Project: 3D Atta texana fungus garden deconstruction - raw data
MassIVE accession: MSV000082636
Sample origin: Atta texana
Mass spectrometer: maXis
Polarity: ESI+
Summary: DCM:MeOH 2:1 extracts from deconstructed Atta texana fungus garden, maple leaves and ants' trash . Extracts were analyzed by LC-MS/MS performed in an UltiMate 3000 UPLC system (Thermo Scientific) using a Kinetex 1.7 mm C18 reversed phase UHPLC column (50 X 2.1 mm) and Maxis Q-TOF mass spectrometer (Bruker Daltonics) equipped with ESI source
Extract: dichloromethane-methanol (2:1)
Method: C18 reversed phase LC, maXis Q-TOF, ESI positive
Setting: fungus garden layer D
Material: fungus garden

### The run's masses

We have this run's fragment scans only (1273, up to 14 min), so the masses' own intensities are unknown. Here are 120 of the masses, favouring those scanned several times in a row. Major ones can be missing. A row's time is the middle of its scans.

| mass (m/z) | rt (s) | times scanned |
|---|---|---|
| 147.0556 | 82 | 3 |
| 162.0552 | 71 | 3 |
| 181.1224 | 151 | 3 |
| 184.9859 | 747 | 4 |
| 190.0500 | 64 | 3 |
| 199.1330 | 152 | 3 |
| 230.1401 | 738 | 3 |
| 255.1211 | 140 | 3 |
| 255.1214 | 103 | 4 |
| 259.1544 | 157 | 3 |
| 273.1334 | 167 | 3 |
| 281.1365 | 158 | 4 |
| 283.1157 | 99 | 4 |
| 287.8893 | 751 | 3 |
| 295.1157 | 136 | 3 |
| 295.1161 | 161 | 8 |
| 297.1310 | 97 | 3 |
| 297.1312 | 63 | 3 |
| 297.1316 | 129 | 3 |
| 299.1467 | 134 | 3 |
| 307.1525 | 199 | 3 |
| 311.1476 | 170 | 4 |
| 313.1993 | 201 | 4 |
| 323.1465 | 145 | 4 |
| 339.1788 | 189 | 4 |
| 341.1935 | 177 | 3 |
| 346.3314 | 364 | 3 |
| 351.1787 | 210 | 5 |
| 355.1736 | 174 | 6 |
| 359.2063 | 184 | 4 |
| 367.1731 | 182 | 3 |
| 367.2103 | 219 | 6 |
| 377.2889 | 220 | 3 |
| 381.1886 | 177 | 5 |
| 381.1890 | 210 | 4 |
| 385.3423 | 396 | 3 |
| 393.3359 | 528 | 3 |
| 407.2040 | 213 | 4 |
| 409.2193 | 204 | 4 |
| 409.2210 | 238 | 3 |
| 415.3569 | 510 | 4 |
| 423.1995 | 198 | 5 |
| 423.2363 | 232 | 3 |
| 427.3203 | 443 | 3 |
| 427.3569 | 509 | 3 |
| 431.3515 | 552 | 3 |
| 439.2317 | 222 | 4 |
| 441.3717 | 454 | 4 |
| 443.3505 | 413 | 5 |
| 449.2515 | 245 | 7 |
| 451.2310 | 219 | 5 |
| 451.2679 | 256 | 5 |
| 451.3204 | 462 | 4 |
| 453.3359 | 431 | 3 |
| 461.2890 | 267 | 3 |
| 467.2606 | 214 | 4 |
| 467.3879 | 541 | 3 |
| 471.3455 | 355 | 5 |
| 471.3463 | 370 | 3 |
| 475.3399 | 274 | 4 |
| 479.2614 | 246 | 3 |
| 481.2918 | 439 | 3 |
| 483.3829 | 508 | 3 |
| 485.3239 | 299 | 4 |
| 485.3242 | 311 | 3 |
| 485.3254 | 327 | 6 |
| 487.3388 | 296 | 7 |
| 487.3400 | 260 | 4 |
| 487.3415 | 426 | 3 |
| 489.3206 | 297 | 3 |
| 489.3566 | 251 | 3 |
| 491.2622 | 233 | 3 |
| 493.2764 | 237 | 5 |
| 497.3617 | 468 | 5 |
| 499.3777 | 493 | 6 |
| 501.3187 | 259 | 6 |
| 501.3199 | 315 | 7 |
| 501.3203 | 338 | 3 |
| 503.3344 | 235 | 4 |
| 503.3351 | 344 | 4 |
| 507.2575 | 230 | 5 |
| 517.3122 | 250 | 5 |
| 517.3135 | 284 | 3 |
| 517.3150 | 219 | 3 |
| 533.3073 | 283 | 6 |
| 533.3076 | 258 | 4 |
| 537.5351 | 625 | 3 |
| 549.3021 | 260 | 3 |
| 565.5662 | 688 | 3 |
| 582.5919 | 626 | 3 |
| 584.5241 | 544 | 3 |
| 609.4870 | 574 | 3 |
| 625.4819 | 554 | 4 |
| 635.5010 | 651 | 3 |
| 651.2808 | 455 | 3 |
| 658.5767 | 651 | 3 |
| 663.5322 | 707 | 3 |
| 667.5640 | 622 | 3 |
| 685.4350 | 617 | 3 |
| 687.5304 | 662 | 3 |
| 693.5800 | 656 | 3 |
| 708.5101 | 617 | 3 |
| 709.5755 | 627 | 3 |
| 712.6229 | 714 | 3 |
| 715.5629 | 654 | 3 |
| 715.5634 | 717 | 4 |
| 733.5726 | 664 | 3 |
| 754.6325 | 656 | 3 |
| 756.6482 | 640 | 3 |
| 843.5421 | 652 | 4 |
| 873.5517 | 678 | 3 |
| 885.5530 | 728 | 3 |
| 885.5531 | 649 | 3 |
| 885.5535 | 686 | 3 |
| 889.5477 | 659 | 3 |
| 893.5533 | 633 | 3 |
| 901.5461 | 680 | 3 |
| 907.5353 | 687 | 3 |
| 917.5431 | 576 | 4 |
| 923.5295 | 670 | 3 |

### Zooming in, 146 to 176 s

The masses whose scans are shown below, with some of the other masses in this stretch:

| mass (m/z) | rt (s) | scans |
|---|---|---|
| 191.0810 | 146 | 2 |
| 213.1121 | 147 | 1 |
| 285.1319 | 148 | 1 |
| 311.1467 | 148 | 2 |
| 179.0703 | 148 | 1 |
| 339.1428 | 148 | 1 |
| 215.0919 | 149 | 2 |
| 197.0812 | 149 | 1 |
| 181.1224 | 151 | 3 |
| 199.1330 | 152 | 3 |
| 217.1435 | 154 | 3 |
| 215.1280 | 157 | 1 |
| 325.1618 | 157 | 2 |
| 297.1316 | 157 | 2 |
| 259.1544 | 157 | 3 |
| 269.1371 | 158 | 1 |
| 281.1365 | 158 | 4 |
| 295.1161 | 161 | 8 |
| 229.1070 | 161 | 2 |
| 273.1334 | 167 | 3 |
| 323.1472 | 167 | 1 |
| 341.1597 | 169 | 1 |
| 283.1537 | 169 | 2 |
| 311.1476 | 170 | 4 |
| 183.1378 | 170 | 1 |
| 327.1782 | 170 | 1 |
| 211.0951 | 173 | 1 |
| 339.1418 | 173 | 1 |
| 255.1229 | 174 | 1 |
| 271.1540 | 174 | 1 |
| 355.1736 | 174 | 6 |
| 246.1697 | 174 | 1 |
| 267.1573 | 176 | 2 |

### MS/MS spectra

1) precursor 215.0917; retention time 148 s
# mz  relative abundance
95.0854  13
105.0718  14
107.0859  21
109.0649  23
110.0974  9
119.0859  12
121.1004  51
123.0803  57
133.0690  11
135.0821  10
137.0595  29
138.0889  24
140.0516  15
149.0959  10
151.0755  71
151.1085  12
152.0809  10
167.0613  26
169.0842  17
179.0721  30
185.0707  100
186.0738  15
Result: C10H15O5+; most likely C10H14O5 as [M+H]+. No structure assigned.

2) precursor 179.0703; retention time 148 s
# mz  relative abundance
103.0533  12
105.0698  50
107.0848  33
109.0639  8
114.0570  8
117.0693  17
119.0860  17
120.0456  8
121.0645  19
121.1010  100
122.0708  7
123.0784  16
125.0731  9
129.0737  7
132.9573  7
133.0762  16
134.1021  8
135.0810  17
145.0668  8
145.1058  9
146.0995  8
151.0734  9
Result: Elutes with scan 1, and the two masses fit one molecule, C10H14O5, as [M+H]+ there and [M+H-2H2O]+ here. The ion is then C10H11O3+.
Peak formulas, by exact mass:
- 135.0810 C9H11O+ loss of CO2
- 121.0645 C8H9O+ loss of C2H2O2
- 117.0693 C9H9+ loss of CH2O3
- 109.0639 C7H9O+ loss of C3H2O2
- 107.0848 C8H11+ loss of C2O3
- 105.0698 C8H9+ loss of C2H2O3
- 103.0533 C8H7+ loss of C2H4O3

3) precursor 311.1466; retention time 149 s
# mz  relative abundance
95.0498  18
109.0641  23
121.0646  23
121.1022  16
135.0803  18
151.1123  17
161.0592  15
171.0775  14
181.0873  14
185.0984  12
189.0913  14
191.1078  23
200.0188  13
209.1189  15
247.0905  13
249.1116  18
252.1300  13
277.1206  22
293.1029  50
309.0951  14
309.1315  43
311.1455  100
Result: Low-mass fragments fit 151.1123 C10H15O+, 135.0803 C9H11O+, 95.0498 C6H7O+.

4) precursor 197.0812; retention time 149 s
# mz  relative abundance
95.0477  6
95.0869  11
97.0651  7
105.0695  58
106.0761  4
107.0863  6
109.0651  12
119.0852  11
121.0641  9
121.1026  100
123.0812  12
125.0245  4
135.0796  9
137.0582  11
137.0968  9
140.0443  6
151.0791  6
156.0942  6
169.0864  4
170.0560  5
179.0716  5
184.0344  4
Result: The ion is C10H13O4+. A better scan would help confirm this.

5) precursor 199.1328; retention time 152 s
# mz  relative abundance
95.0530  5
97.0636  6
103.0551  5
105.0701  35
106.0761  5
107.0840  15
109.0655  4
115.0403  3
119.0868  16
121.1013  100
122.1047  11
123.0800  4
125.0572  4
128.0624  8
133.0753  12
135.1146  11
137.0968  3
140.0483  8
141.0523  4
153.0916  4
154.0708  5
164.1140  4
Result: The ion is C11H19O3+. A better scan would help confirm this. (p = 0.95).
Peak formulas, by exact mass:
- 153.0916 C9H13O2+ loss of C2H6O
- 109.0655 C7H9O+ loss of C4H10O2
- 105.0701 C8H9+
- 103.0551 C8H7+

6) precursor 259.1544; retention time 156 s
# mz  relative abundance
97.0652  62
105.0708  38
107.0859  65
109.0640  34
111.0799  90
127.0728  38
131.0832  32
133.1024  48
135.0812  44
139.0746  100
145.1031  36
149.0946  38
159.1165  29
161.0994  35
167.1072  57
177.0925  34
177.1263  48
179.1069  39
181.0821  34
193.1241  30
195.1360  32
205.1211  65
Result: C13H23O5+; most likely C13H22O5 as [M+H]+. No structure assigned. A better scan would help confirm this. (p = 0.71).
Peak formulas, by exact mass:
- 205.1211 C13H17O2+ loss of 3 H2O
- 179.1069 C11H15O2+
- 177.1263 C12H17O+
- 167.1072 C10H15O2+ loss of C3H8O3
- 159.1165 C12H15+
- 139.0746 C8H11O2+
- 135.0812 C9H11O+
- 111.0799 C7H11O+
- 109.0640 C7H9O+
- 107.0859 C8H11+
- 105.0708 C8H9+
- 97.0652 C6H9O+

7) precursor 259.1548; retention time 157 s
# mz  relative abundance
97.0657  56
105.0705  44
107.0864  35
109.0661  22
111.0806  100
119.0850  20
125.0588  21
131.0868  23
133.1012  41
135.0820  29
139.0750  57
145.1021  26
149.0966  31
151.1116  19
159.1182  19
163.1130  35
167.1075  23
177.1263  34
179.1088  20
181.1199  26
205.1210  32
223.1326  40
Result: Ion formula probably C13H23O5+. A better scan would help confirm this. (p = 0.74).
Peak formulas, by exact mass:
- 223.1326 C13H19O3+ loss of 2 H2O
- 177.1263 C12H17O+
- 167.1075 C10H15O2+ loss of C3H8O3
- 151.1116 C10H15O+
- 149.0966 C10H13O+
- 139.0750 C8H11O2+
- 125.0588 C7H9O2+
- 119.0850 C9H11+
- 111.0806 C7H11O+
- 107.0864 C8H11+
- 105.0705 C8H9+
- 97.0657 C6H9O+

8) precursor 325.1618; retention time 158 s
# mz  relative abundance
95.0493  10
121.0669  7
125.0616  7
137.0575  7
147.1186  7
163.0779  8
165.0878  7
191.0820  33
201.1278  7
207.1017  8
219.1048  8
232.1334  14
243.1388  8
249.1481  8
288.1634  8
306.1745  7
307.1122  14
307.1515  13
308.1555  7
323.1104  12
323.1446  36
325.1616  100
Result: Ion formula probably C15H26NaO6+.

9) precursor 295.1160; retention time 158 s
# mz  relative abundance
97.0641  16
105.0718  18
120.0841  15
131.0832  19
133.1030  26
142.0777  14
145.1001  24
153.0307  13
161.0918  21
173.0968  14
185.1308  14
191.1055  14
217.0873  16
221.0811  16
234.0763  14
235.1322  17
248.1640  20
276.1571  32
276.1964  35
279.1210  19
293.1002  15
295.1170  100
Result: Ion formula probably C15H19O6+. A better scan would help confirm this.

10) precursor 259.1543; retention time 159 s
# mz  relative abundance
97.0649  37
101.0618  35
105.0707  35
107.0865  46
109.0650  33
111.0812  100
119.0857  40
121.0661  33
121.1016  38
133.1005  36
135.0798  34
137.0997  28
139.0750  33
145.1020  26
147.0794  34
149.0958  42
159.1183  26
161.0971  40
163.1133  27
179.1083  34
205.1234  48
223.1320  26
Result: Ion formula probably C13H23O5+. A better scan would help confirm this. (p = 0.62).
Peak formulas, by exact mass:
- 223.1320 C13H19O3+ loss of 2 H2O
- 149.0958 C10H13O+
- 147.0794 C10H11O+
- 139.0750 C8H11O2+
- 135.0798 C9H11O+
- 119.0857 C9H11+
- 111.0812 C7H11O+
- 109.0650 C7H9O+
- 105.0707 C8H9+
- 97.0649 C6H9O+

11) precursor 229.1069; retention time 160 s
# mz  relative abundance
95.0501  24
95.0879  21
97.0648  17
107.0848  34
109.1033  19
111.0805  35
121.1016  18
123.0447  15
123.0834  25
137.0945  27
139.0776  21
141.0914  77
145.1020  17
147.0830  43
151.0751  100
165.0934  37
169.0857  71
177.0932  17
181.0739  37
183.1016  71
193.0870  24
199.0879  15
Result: Ion formula probably C11H17O5+. The call may need more than this one scan.

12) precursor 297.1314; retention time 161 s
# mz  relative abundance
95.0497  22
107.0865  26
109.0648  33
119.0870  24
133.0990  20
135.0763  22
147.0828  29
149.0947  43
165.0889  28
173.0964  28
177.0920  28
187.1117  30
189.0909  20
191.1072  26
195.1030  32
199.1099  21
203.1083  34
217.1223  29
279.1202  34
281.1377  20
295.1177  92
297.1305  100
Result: Losses from the precursor: H2O to 279.1202, C5H8O4 to 165.0889. Low-mass fragments fit 109.0648 C7H9O+, 95.0497 C6H7O+.

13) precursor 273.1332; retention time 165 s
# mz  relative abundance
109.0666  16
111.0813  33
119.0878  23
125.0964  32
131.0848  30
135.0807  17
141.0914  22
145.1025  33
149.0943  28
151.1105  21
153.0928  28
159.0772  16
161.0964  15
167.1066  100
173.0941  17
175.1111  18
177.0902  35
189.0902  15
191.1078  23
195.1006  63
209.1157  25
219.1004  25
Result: C13H21O6+; most likely C13H20O6 as [M+H]+. No structure assigned. (p = 0.82).
Peak formulas, by exact mass:
- 219.1004 C13H15O3+ loss of 3 H2O
- 195.1006 C11H15O3+ loss of C2H6O3
- 189.0902 C12H13O2+
- 177.0902 C11H13O2+
- 175.1111 C12H15O+
- 167.1066 C10H15O2+
- 161.0964 C11H13O+
- 141.0914 C8H13O2+
- 135.0807 C9H11O+
- 131.0848 C10H11+
- 125.0964 C8H13O+
- 111.0813 C7H11O+

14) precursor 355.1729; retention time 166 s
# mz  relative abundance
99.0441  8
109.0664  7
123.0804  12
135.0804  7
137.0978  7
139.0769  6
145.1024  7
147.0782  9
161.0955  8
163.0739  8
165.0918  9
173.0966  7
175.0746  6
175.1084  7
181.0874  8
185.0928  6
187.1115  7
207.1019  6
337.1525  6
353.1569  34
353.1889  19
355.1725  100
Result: Low-mass fragments fit 135.0804 C9H11O+, 123.0804 C8H11O+, 99.0441 C5H7O2+.

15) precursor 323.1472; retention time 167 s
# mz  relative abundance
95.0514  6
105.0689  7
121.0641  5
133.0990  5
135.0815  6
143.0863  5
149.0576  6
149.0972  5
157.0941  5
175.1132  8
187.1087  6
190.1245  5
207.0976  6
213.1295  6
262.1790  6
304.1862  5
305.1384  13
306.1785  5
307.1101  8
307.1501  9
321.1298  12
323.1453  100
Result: Ion formula probably C15H24NaO6+. A better scan would help confirm this.

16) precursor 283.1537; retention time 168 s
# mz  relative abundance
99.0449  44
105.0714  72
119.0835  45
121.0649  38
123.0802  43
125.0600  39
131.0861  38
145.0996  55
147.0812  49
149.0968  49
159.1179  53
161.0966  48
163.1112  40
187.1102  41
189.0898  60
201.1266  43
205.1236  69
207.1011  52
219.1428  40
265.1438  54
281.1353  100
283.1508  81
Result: Losses from the precursor: H2O to 265.1438. Low-mass fragments fit 131.0861 C10H11+, 125.0600 C7H9O2+, 121.0649 C8H9O+.

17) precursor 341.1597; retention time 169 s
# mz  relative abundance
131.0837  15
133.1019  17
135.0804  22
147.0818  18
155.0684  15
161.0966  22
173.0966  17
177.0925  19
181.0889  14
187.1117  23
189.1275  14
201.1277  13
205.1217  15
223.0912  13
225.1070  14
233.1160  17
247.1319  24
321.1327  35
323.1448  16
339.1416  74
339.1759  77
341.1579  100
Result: Ion formula probably C17H25O7+.

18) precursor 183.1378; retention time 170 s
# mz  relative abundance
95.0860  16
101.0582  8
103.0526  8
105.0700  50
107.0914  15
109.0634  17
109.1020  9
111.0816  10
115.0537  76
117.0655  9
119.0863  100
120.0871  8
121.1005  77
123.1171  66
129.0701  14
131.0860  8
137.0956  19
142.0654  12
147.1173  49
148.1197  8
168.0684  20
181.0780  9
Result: C11H19O2+; most likely C11H18O2 as [M+H]+. No structure assigned. A better scan would help confirm this. (p = 0.84).
Peak formulas, by exact mass:
- 137.0956 C9H13O+ loss of C2H6O
- 131.0860 C10H11+
- 123.1171 C9H15+ loss of C2H4O2
- 119.0863 C9H11+
- 109.1020 C8H13+ loss of C3H6O2
- 105.0700 C8H9+
- 95.0860 C7H11+ loss of C4H8O2
Possible structures for C11H18O2 [M+H]+ (probability):
- 6-(3-hexenyl)tetrahydro-2H-pyran-2-one, CCC=CCCC1CCCC(=O)O1, p=29%
- (4,5,5-trimethylcyclopent-2-en-1-yl)methyl acetate, CC(=O)OCC1C=CC(C)C1(C)C, p=11%
- 3-hydroxy-2,2-dimethyl-5-prop-1-en-2-ylcyclohexan-1-one, C=C(C)C1CC(=O)C(C)(C)C(O)C1, p=9%
- none of these, p=51%

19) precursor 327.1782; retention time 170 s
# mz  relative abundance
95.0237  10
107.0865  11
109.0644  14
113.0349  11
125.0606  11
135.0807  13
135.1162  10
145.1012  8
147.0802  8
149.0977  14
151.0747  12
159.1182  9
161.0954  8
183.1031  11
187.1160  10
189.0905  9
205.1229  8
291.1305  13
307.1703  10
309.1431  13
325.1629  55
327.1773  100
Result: Low-mass fragments fit 135.0807 C9H11O+, 95.0237 C4H3N2O+.

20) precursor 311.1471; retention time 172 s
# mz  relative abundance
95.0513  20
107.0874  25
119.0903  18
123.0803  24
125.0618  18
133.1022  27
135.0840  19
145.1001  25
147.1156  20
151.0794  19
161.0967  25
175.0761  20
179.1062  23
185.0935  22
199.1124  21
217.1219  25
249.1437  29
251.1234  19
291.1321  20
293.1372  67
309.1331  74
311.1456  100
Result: Losses from the precursor: H2O to 293.1372, C5H8O4 to 179.1062. Low-mass fragments fit 123.0803 C8H11O+.

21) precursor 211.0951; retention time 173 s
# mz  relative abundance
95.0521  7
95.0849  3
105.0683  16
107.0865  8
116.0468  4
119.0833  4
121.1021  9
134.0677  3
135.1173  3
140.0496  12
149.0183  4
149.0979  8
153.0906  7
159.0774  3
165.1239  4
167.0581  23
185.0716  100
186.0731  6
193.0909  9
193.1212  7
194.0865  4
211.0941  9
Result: Ion formula probably C11H15O4+. A better scan would help confirm this. Much of the strong signal is not assigned to this ion.

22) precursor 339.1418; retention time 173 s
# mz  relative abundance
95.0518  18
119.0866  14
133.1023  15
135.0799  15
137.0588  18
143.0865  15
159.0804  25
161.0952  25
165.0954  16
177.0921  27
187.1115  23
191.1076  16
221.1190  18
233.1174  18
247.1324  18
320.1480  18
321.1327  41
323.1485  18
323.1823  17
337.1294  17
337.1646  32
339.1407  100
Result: Losses from the precursor: H2O to 321.1327.

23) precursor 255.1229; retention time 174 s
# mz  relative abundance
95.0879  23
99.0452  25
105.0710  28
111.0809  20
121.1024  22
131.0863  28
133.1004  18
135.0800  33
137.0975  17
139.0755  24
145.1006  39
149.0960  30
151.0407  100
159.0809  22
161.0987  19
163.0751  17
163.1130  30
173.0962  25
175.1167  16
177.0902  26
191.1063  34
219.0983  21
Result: The ion is C13H19O5+. A better scan would help confirm this.

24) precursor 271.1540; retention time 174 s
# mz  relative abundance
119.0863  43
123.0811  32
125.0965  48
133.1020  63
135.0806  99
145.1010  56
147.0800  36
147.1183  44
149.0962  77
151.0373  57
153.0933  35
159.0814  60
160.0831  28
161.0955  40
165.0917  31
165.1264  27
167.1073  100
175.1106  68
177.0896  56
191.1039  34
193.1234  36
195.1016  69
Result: C14H23O5+; most likely C14H22O5 as [M+H]+. No structure assigned. (p = 0.76).
Peak formulas, by exact mass:
- 195.1016 C11H15O3+ loss of C3H8O2
- 175.1106 C12H15O+
- 167.1073 C10H15O2+
- 165.1264 C11H17O+
- 165.0917 C10H13O2+
- 161.0955 C11H13O+
- 149.0962 C10H13O+
- 147.0800 C10H11O+
- 135.0806 C9H11O+
- 125.0965 C8H13O+
- 123.0811 C8H11O+
- 119.0863 C9H11+

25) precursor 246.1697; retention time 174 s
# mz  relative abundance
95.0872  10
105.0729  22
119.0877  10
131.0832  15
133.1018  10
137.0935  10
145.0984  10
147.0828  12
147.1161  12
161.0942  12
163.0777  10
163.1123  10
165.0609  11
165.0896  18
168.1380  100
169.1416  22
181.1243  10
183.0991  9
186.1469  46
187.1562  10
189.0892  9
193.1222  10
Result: The ion is C12H24NO4+. Much of the strong signal is not assigned to this ion.

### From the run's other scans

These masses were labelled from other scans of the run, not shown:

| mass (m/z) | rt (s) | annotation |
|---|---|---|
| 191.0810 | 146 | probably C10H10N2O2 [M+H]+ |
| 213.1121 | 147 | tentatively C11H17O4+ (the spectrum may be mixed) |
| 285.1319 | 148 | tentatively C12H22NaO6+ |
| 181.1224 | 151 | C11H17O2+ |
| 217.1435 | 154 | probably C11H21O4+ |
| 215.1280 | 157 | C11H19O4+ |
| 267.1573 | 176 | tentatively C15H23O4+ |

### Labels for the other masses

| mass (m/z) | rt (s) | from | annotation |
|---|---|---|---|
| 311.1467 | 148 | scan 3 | unlabelled |
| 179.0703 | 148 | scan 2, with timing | probably [M+H-2H2O]+ of the molecule that gives 215.0919 (C10H14O5) |
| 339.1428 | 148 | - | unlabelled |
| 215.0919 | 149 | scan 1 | probably C10H14O5 [M+H]+ |
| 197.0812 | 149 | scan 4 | probably C10H13O4+ |
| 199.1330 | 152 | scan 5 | probably C11H19O3+ |
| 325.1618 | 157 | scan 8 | tentatively C15H26NaO6+ |
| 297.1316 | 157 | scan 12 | unlabelled |
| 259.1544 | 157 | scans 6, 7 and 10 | probably C13H22O5 [M+H]+ |
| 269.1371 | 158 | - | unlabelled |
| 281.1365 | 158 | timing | probably [M+Na]+ of the molecule that gives 259.1544 (C13H22O5) |
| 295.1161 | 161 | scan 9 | tentatively C15H19O6+ |
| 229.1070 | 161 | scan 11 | tentatively C11H17O5+ |
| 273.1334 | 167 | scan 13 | probably C13H20O6 [M+H]+ |
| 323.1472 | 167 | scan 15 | tentatively C15H24NaO6+ |
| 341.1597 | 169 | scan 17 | tentatively C17H25O7+ |
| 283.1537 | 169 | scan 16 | unlabelled |
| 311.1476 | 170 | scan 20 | unlabelled |
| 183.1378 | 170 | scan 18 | probably C11H18O2 [M+H]+ |
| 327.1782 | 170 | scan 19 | unlabelled |
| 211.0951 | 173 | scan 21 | tentatively C11H15O4+ (the spectrum may be mixed) |
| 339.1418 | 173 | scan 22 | unlabelled |
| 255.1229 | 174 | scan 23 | probably C13H19O5+ |
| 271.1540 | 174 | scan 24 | probably C14H22O5 [M+H]+ |
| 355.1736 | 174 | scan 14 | unlabelled |
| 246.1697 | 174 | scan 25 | probably C12H24NO4+ (the spectrum may be mixed) |

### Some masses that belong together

- At 149 s, 2 masses probably come from one molecule, C10H14O5: 215.0919 [M+H]+ and 179.0703 [M+H-2H2O]+.
- At 157 s, 2 masses probably come from one molecule, C13H22O5: 259.1544 [M+H]+ and 281.1365 [M+Na]+.